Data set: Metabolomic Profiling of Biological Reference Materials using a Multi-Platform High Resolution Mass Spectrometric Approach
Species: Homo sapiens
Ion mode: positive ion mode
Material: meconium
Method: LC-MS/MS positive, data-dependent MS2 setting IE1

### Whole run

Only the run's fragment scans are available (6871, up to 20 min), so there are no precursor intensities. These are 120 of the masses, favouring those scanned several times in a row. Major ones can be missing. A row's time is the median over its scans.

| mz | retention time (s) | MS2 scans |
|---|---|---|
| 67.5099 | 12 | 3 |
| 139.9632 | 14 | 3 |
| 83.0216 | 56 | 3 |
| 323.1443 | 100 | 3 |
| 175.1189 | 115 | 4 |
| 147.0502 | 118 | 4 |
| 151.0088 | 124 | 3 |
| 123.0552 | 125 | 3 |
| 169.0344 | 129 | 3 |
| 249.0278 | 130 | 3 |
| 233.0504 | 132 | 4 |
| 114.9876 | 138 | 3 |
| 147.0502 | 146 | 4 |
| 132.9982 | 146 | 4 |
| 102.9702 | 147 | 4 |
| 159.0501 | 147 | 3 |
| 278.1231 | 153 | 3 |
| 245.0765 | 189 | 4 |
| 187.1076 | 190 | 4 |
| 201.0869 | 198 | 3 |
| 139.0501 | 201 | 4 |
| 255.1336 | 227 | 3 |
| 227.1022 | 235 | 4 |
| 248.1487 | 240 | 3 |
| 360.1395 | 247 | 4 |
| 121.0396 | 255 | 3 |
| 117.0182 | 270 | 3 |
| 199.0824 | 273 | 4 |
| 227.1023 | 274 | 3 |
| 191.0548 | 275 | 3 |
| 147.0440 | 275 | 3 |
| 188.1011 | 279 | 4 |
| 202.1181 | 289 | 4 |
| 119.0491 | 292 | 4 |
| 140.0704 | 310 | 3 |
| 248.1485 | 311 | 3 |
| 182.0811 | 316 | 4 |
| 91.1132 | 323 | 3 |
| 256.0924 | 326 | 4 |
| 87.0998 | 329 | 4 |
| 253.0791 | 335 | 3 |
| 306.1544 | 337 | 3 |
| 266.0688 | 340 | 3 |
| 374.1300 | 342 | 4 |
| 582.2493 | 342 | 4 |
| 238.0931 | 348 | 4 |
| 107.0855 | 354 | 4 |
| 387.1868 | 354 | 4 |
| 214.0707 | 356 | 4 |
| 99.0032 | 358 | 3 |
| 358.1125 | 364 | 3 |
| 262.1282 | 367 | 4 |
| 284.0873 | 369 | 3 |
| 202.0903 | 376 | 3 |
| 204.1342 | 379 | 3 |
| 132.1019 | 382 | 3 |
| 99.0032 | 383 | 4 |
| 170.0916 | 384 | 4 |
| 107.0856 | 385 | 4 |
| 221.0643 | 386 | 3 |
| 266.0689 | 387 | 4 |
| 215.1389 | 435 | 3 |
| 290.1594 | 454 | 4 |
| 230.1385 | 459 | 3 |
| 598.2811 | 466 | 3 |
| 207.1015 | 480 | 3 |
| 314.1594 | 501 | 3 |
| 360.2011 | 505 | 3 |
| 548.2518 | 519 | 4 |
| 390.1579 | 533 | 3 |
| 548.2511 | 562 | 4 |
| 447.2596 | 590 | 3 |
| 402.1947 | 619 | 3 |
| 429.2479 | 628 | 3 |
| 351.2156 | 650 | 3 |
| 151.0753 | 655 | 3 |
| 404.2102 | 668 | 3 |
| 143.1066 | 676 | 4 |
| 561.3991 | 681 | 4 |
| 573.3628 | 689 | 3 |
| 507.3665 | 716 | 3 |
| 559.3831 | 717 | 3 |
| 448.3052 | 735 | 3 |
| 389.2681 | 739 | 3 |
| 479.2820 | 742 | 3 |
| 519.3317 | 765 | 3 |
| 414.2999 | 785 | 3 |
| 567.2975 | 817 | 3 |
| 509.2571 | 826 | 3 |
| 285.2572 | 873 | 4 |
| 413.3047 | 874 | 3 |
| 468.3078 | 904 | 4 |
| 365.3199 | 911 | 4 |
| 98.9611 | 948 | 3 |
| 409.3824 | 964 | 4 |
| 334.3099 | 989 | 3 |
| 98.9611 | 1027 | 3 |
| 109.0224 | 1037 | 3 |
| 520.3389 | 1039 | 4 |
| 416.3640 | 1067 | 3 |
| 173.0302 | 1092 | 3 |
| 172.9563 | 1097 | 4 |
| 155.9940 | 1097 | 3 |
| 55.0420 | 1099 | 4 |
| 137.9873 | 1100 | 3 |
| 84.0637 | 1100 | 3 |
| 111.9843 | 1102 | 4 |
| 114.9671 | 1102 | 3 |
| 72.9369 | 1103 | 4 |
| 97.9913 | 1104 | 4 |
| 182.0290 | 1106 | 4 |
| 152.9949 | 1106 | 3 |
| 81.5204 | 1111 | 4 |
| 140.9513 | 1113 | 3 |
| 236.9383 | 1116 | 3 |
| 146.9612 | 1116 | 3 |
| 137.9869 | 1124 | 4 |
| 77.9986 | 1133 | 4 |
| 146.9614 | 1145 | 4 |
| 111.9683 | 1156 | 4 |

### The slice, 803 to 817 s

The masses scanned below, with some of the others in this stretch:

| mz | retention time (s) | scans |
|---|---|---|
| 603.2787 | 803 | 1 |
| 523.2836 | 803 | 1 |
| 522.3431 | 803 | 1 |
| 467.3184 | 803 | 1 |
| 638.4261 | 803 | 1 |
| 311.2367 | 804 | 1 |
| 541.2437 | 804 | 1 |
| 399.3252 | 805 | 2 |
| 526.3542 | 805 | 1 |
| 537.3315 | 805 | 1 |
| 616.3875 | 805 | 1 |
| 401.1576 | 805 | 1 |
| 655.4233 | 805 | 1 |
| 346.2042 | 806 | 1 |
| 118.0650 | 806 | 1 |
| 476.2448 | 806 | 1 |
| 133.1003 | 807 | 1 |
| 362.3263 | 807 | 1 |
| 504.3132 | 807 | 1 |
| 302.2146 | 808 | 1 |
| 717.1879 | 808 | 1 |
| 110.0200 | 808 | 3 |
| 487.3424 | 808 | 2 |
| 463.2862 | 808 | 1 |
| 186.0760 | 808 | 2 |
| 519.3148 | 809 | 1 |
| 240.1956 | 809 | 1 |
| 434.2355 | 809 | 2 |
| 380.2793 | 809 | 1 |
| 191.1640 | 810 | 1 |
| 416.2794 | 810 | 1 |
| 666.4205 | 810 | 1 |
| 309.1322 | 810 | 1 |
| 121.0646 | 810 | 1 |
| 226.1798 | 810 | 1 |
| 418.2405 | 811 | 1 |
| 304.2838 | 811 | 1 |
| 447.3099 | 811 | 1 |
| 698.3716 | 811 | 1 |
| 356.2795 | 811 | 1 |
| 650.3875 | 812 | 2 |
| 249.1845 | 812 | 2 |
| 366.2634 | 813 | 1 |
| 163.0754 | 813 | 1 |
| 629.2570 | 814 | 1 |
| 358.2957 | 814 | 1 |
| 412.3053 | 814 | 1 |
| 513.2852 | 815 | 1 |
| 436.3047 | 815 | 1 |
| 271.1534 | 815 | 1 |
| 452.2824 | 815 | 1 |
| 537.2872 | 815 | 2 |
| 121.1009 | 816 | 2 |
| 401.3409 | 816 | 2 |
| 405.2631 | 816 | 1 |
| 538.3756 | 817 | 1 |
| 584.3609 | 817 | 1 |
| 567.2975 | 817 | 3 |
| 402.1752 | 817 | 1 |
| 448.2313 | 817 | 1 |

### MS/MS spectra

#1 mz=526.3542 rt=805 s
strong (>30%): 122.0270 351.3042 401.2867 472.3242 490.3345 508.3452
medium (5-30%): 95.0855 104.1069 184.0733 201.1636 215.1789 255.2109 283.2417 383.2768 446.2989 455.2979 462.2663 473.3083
Ion C29H52NO5S+, likely [M+H]+ of C29H51NO5S; structure open. Class: Steroids and steroid derivatives.
Peaks:
  508.3452 C29H50NO4S+ loss of H2O
  490.3345 C29H48NO3S+ loss of 2 H2O
  473.3083 C29H45O3S+ loss of 2 H2O + NH3
  472.3242 C29H46NO2S+ loss of 3 H2O
  455.2979 C29H43O2S+
  401.2867 C26H41OS+
  383.2768 C26H39S+
  351.3042 C26H39+
  283.2417 C21H31+
  255.2109 C19H27+
  215.1789 C16H23+
  201.1636 C15H21+
  122.0270 C3H8NO2S+
  104.1069 C5H14NO+
  95.0855 C7H11+

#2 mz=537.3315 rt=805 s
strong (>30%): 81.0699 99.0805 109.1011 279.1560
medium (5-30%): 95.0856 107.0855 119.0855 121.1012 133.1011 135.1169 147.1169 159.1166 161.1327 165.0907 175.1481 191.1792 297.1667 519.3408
Low-mass fragments fit 161.1327 C12H17+, 159.1166 C12H15+, 147.1169 C11H15+, 135.1169 C10H15+, 133.1011 C10H13+, 121.1012 C9H13+, 119.0855 C9H11+, 109.1011 C8H13+, 107.0855 C8H11+, 99.0805 C6H11O+, 95.0856 C7H11+, 81.0699 C6H9+. Formula: undetermined. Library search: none.

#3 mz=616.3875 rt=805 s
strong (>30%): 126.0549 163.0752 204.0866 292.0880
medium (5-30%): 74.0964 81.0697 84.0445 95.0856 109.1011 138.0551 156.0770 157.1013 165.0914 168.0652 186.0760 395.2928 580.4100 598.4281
Low-mass fragments fit 168.0652 C8H10NO3+, 165.0914 C10H13O2+, 157.1013 C12H13+, 156.0770 C6H10N3O2+, 138.0551 C7H8NO2+, 126.0549 C6H8NO2+, 109.1011 C8H13+, 95.0856 C7H11+, 84.0445 C4H6NO+, 81.0697 C6H9+, 74.0964 C4H12N+. Formula: undetermined. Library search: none.

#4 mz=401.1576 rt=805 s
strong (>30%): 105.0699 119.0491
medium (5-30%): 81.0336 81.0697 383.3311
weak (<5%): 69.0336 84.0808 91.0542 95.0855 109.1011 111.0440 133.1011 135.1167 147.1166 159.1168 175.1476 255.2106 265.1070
Ion C22H25O7+, likely [M+H]+ of C22H24O7; structure open.
Peaks:
  159.1168 C12H15+
  119.0491 C8H7O+
  111.0440 C6H7O2+
  109.1011 C8H13+
  105.0699 C8H9+
  95.0855 C7H11+
  91.0542 C7H7+
  81.0697 C6H9+
  81.0336 C5H5O+
  69.0336 C4H5O+

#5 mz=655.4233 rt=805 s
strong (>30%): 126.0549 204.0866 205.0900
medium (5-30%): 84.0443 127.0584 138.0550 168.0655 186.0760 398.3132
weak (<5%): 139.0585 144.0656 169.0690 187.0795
Tentative composition C35H60NO10+. What was isolated is the M+1 isotope of that ion.

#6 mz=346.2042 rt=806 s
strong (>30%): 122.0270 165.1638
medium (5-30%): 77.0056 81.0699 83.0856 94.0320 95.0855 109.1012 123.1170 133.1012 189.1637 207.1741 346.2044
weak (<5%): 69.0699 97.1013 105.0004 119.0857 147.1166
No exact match. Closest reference: 3-hydroxylauroyl cysteine, CCCCCCCCCC(O)CC(=O)NC(CS)C(=O)O ([M+H]+ 320.1890), shifted by +26.0157 (+C2H2). Formula C17H31NO4S, [M+H]+. Likely change: C2H2 more (two carbons and a double bond). Treat the relationship as a lead only.
Peaks:
  346.2044 C17H32NO4S+ precursor
  207.1741 C14H23O+ loss of C3H9NO3S
  189.1637 C14H21+
  147.1166 C11H15+
  133.1012 C10H13+
  123.1170 C9H15+
  122.0270 C3H8NO2S+
  119.0857 C9H11+
  109.1012 C8H13+
  105.0004 C3H5O2S+
  97.1013 C7H13+
  95.0855 C7H11+
  83.0856 C6H11+
  81.0699 C6H9+
  69.0699 C5H9+

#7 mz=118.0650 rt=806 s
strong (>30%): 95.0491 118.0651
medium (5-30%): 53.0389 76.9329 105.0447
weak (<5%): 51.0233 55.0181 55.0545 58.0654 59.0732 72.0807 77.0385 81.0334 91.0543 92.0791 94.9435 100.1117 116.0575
Ion formula C8H8N+; adduct and structure open.

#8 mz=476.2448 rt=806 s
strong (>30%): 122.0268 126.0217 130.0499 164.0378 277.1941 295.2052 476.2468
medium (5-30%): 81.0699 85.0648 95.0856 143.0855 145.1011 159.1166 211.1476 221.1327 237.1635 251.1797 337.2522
Low-mass fragments fit 159.1166 C12H15+, 145.1011 C11H13+, 143.0855 C11H11+, 130.0499 C5H8NO3+, 95.0856 C7H11+, 85.0648 C5H9O+, 81.0699 C6H9+. Candidate ion formulas, none certain: C26H38NO5S+ 0.24. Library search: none.

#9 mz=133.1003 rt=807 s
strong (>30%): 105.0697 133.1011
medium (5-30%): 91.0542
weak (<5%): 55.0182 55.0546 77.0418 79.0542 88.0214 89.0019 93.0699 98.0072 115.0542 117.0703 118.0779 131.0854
Neutral losses: C2H4 to 105.0697, C3H6 to 91.0542. Low-mass fragments fit 131.0854 C10H11+, 105.0697 C8H9+, 91.0542 C7H7+. Formula: undetermined. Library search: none.

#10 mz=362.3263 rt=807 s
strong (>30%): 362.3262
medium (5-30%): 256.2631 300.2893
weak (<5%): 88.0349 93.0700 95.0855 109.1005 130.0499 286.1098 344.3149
Ion C20H44NO4+, likely [M+H]+ of C20H43NO4; structure open. Class: Organonitrogen compounds.
Peaks:
  362.3262 C20H44NO4+ precursor
  344.3149 C20H42NO3+ loss of H2O
  300.2893 C18H38NO2+ loss of C2H6O2
  256.2631 C16H34NO+ loss of C4H10O3
  109.1005 C8H13+
  95.0855 C7H11+
  93.0700 C7H9+
Structure candidates for C20H43NO4 [M+H]+, most likely first:
  CCCCCCCCCCCCN(CCOCCO)CCOCCO: 0.36
  other: 0.64

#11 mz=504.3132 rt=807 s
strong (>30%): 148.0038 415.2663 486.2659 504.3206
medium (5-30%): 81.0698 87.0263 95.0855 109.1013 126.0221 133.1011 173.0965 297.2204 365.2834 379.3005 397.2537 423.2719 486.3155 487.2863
Neutral losses: NH3 to 487.2863. Low-mass fragments fit 133.1011 C10H13+, 109.1013 C8H13+, 95.0855 C7H11+, 81.0698 C6H9+. Formula: undetermined. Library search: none.

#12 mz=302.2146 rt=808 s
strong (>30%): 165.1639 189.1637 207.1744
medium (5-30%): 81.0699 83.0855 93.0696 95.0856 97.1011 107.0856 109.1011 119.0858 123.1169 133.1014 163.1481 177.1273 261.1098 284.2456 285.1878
Tentative composition C16H32NO2S+.
Peaks:
  285.1878 C16H29O2S+ loss of NH3
  207.1744 C14H23O+
  189.1637 C14H21+
  165.1639 C12H21+ loss of C4H11NO2S
  163.1481 C12H19+
  133.1014 C10H13+
  123.1169 C9H15+ loss of C7H17NO2S
  119.0858 C9H11+
  109.1011 C8H13+ loss of C8H19NO2S
  107.0856 C8H11+
  97.1011 C7H13+
  95.0856 C7H11+
  93.0696 C7H9+
  83.0855 C6H11+
  81.0699 C6H9+

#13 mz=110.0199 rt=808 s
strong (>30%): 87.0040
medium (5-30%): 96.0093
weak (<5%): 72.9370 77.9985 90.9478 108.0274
Likely inorganic or metal-containing ion.

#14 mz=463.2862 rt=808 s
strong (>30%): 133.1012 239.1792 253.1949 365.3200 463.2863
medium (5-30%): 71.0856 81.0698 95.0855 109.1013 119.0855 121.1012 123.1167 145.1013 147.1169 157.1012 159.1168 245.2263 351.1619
Low-mass fragments fit 159.1168 C12H15+, 157.1012 C12H13+, 147.1169 C11H15+, 145.1013 C11H13+, 133.1012 C10H13+, 123.1167 C9H15+, 121.1012 C9H13+, 119.0855 C9H11+, 109.1013 C8H13+, 95.0855 C7H11+, 81.0698 C6H9+, 71.0856 C5H11+. Candidate ion formulas, none certain: C27H43O4S+ 0.33. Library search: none.

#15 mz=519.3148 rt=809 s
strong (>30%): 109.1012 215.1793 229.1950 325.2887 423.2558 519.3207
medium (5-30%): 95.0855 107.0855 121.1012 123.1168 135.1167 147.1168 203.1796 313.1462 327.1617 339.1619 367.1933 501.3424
Low-mass fragments fit 147.1168 C11H15+, 135.1167 C10H15+, 123.1168 C9H15+, 121.1012 C9H13+, 109.1012 C8H13+, 107.0855 C8H11+, 95.0855 C7H11+. Candidate ion formulas, none certain: C30H47O5S+ 0.14. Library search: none.

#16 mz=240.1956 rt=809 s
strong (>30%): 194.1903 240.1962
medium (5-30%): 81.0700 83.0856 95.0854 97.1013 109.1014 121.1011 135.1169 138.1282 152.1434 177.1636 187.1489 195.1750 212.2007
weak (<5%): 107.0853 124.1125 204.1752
Ion formula C14H26NO2+; adduct and structure open.
Peaks:
  240.1962 C14H26NO2+ precursor
  212.2007 C13H26NO+ loss of CO
  204.1752 C14H22N+ loss of 2 H2O
  195.1750 C13H23O+ loss of CH3NO
  194.1903 C13H24N+ loss of CH2O2
  187.1489 C14H19+ loss of 2 H2O + NH3
  177.1636 C13H21+ loss of CH5NO2
  152.1434 C10H18N+ loss of C4H8O2
  138.1282 C9H16N+ loss of C5H10O2
  135.1169 C10H15+ loss of C4H11NO2
  124.1125 C8H14N+ loss of C6H12O2
  121.1011 C9H13+ loss of C5H13NO2
  109.1014 C8H13+ loss of C6H13NO2
  107.0853 C8H11+ loss of C6H15NO2
  97.1013 C7H13+ loss of C7H13NO2
  95.0854 C7H11+ loss of C7H15NO2
  83.0856 C6H11+ loss of C8H15NO2
  81.0700 C6H9+ loss of C8H17NO2
Structure candidates, most likely first:
  14-amino-14-oxotetradecanoic acid, NC(=O)CCCCCCCCCCCCC(=O)O as [M+H-H2O]+ (in silico): 0.11
  azacyclopentadecane-2,15-dione, O=C1CCCCCCCCCCCCC(=O)N1 as [M+H]+: 0.09
  13-cyanotridecanoic acid, N#CCCCCCCCCCCCCC(=O)O as [M+H]+: 0.05
  other: 0.75

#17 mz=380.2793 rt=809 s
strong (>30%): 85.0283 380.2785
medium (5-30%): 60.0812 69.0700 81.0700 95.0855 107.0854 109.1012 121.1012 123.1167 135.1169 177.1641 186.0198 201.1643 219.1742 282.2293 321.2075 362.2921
Fragments are those of a acylcarnitine. Mass fits CAR 15:3, C22H37NO4, as [M+H]+.
Peaks:
  380.2785 C22H38NO4+ precursor
  219.1742 C15H23O+ loss of C7H15NO3
  201.1643 C15H21+ loss of C7H17NO4
  177.1641 C13H21+
  135.1169 C10H15+
  123.1167 C9H15+
  121.1012 C9H13+
  109.1012 C8H13+
  107.0854 C8H11+
  95.0855 C7H11+
  85.0283 C4H5O2+
  81.0700 C6H9+
  69.0700 C5H9+
  60.0812 C3H10N+

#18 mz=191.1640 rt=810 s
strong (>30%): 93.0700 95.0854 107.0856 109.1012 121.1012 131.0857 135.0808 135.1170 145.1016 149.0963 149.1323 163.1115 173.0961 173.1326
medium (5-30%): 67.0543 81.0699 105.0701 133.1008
Tentative composition C10H23O3+.

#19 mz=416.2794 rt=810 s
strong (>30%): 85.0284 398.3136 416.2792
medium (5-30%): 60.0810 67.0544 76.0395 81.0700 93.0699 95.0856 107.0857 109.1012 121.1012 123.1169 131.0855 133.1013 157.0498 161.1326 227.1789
A weak lead: CAR 18:6, C25H37NO4, [M+H]+.
Peaks:
  416.2792 C25H38NO4+ precursor
  227.1789 C17H23+ loss of C8H15NO4
  161.1326 C12H17+
  157.0498 C7H9O4+
  133.1013 C10H13+
  131.0855 C10H11+
  123.1169 C9H15+
  121.1012 C9H13+
  109.1012 C8H13+
  107.0857 C8H11+
  95.0856 C7H11+
  93.0699 C7H9+
  85.0284 C4H5O2+
  81.0700 C6H9+
  76.0395 C2H6NO2+
  67.0544 C5H7+
  60.0810 C3H10N+

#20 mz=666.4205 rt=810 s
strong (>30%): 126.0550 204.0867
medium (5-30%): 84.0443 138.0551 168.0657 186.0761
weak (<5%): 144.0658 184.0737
Candidate ion formulas, none certain: C36H60NO10+ 0.83. If C36H60NO10+: fragment formulas: 204.0867 C8H14NO5+, 186.0761 C8H12NO4+, 168.0657 C8H10NO3+. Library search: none.

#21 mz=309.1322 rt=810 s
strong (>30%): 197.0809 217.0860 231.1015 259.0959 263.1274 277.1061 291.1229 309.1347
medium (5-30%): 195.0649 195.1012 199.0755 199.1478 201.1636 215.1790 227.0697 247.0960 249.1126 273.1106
Ion C16H21O6+, likely [M+H]+ of C16H20O6; structure open. Class: Prenol lipids.
Peaks:
  309.1347 C16H21O6+ precursor
  291.1229 C16H19O5+ loss of H2O
  277.1061 C15H17O5+ loss of CH4O
  263.1274 C15H19O4+ loss of CH2O2
  259.0959 C15H15O4+
  249.1126 C14H17O4+ loss of C2H4O2
  247.0960 C14H15O4+ loss of C2H6O2
  231.1015 C14H15O3+ loss of C2H6O3
  227.0697 C14H11O3+
  217.0860 C13H13O3+ loss of C3H8O3
  199.0755 C13H11O2+
  197.0809 C10H13O4+ loss of C6H8O2
  195.1012 C11H15O3+ loss of C5H6O3
  195.0649 C10H11O4+ loss of C6H10O2

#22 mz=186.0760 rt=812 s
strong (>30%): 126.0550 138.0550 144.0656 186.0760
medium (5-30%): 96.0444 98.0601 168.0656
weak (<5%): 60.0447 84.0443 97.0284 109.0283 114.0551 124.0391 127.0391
Ion formula C8H12NO4+; adduct and structure open. Class: Organooxygen compounds.
Peaks:
  186.0760 C8H12NO4+ precursor
  168.0656 C8H10NO3+ loss of H2O
  144.0656 C6H10NO3+ loss of C2H2O
  138.0550 C7H8NO2+ loss of CH4O2
  127.0391 C6H7O3+ loss of C2H5NO
  126.0550 C6H8NO2+ loss of C2H4O2
  98.0601 C5H8NO+ loss of C3H4O3
  96.0444 C5H6NO+ loss of C3H6O3
  84.0443 C4H6NO+ loss of C4H6O3

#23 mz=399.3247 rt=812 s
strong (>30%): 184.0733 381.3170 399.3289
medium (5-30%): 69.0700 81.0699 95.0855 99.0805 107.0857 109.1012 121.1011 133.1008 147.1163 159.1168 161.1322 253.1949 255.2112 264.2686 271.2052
Low-mass fragments fit 161.1322 C12H17+, 159.1168 C12H15+, 147.1163 C11H15+, 133.1008 C10H13+, 121.1011 C9H13+, 109.1012 C8H13+, 107.0857 C8H11+, 99.0805 C6H11O+, 95.0855 C7H11+, 81.0699 C6H9+, 69.0700 C5H9+. Formula: undetermined. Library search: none.

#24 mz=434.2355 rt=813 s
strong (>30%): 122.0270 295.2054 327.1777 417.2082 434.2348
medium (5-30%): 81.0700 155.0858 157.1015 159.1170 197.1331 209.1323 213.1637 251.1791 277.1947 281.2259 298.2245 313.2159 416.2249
Ion formula C24H36NO4S+; adduct and structure open.
Peaks:
  434.2348 C24H36NO4S+ precursor
  417.2082 C24H33O4S+ loss of NH3
  416.2249 C24H34NO3S+ loss of H2O
  327.1777 C21H27OS+ loss of C3H9NO3
  313.2159 C21H29O2+ loss of C3H7NO2S
  295.2054 C21H27O+ loss of C3H9NO3S
  281.2259 C21H29+ loss of C3H7NO4S
  277.1947 C21H25+
  251.1791 C19H23+ loss of C5H13NO4S
  213.1637 C16H21+
  209.1323 C16H17+
  197.1331 C15H17+
  159.1170 C12H15+
  157.1015 C12H13+
  155.0858 C12H11+
  122.0270 C3H8NO2S+
  81.0700 C6H9+

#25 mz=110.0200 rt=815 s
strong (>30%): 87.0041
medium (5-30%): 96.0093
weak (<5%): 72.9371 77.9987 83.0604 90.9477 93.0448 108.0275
Likely inorganic or metal-containing ion.

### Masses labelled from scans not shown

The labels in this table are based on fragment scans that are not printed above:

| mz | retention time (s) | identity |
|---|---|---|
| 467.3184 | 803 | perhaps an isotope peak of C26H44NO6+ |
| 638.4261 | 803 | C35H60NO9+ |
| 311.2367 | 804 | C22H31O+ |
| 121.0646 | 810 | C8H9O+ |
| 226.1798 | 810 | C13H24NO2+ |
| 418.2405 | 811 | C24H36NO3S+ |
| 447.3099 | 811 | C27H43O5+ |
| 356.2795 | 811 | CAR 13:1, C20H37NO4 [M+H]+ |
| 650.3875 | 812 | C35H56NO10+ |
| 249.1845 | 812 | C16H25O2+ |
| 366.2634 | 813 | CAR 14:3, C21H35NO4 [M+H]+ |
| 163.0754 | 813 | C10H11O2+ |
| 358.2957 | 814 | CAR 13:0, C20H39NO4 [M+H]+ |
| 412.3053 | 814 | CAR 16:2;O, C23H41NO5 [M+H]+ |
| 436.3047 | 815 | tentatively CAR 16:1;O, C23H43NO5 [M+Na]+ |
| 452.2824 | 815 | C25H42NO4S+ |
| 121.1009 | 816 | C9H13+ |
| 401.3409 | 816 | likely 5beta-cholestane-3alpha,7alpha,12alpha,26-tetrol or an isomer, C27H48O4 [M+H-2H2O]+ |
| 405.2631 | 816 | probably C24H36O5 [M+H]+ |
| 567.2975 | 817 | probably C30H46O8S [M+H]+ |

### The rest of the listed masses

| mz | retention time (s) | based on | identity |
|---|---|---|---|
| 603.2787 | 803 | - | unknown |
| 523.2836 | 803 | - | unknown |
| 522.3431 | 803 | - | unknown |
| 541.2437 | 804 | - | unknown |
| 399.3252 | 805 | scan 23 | unknown |
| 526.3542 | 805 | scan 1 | probably C29H51NO5S [M+H]+ |
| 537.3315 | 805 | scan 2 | unknown |
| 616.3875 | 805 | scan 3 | unknown |
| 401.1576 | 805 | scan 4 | probably C22H24O7 [M+H]+ |
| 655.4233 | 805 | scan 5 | perhaps an isotope peak of C35H60NO10+ |
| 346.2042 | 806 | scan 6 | probably C17H31NO4S [M+H]+ |
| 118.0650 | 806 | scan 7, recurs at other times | probably C8H8N+ (perhaps background, or a peak's tail) |
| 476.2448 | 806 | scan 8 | unknown |
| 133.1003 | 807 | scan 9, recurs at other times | unknown (perhaps background, or a peak's tail) |
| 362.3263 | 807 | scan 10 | probably C20H43NO4 [M+H]+ |
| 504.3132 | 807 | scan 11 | unknown |
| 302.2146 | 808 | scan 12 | tentatively C16H32NO2S+ |
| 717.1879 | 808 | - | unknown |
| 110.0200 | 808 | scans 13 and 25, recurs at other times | probably an inorganic or metal-containing ion (perhaps background, or a peak's tail) |
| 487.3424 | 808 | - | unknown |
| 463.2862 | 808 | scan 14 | unknown |
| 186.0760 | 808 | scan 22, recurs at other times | C8H12NO4+ (perhaps background, or a peak's tail) |
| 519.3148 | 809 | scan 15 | unknown |
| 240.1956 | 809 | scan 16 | C14H26NO2+ |
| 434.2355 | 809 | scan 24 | C24H36NO4S+ |
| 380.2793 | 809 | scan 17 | CAR 15:3, C22H37NO4 [M+H]+ |
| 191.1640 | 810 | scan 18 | tentatively C10H23O3+ |
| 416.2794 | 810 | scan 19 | tentatively CAR 18:6, C25H37NO4 [M+H]+ |
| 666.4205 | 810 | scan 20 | unknown |
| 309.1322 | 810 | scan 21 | probably C16H20O6 [M+H]+ |
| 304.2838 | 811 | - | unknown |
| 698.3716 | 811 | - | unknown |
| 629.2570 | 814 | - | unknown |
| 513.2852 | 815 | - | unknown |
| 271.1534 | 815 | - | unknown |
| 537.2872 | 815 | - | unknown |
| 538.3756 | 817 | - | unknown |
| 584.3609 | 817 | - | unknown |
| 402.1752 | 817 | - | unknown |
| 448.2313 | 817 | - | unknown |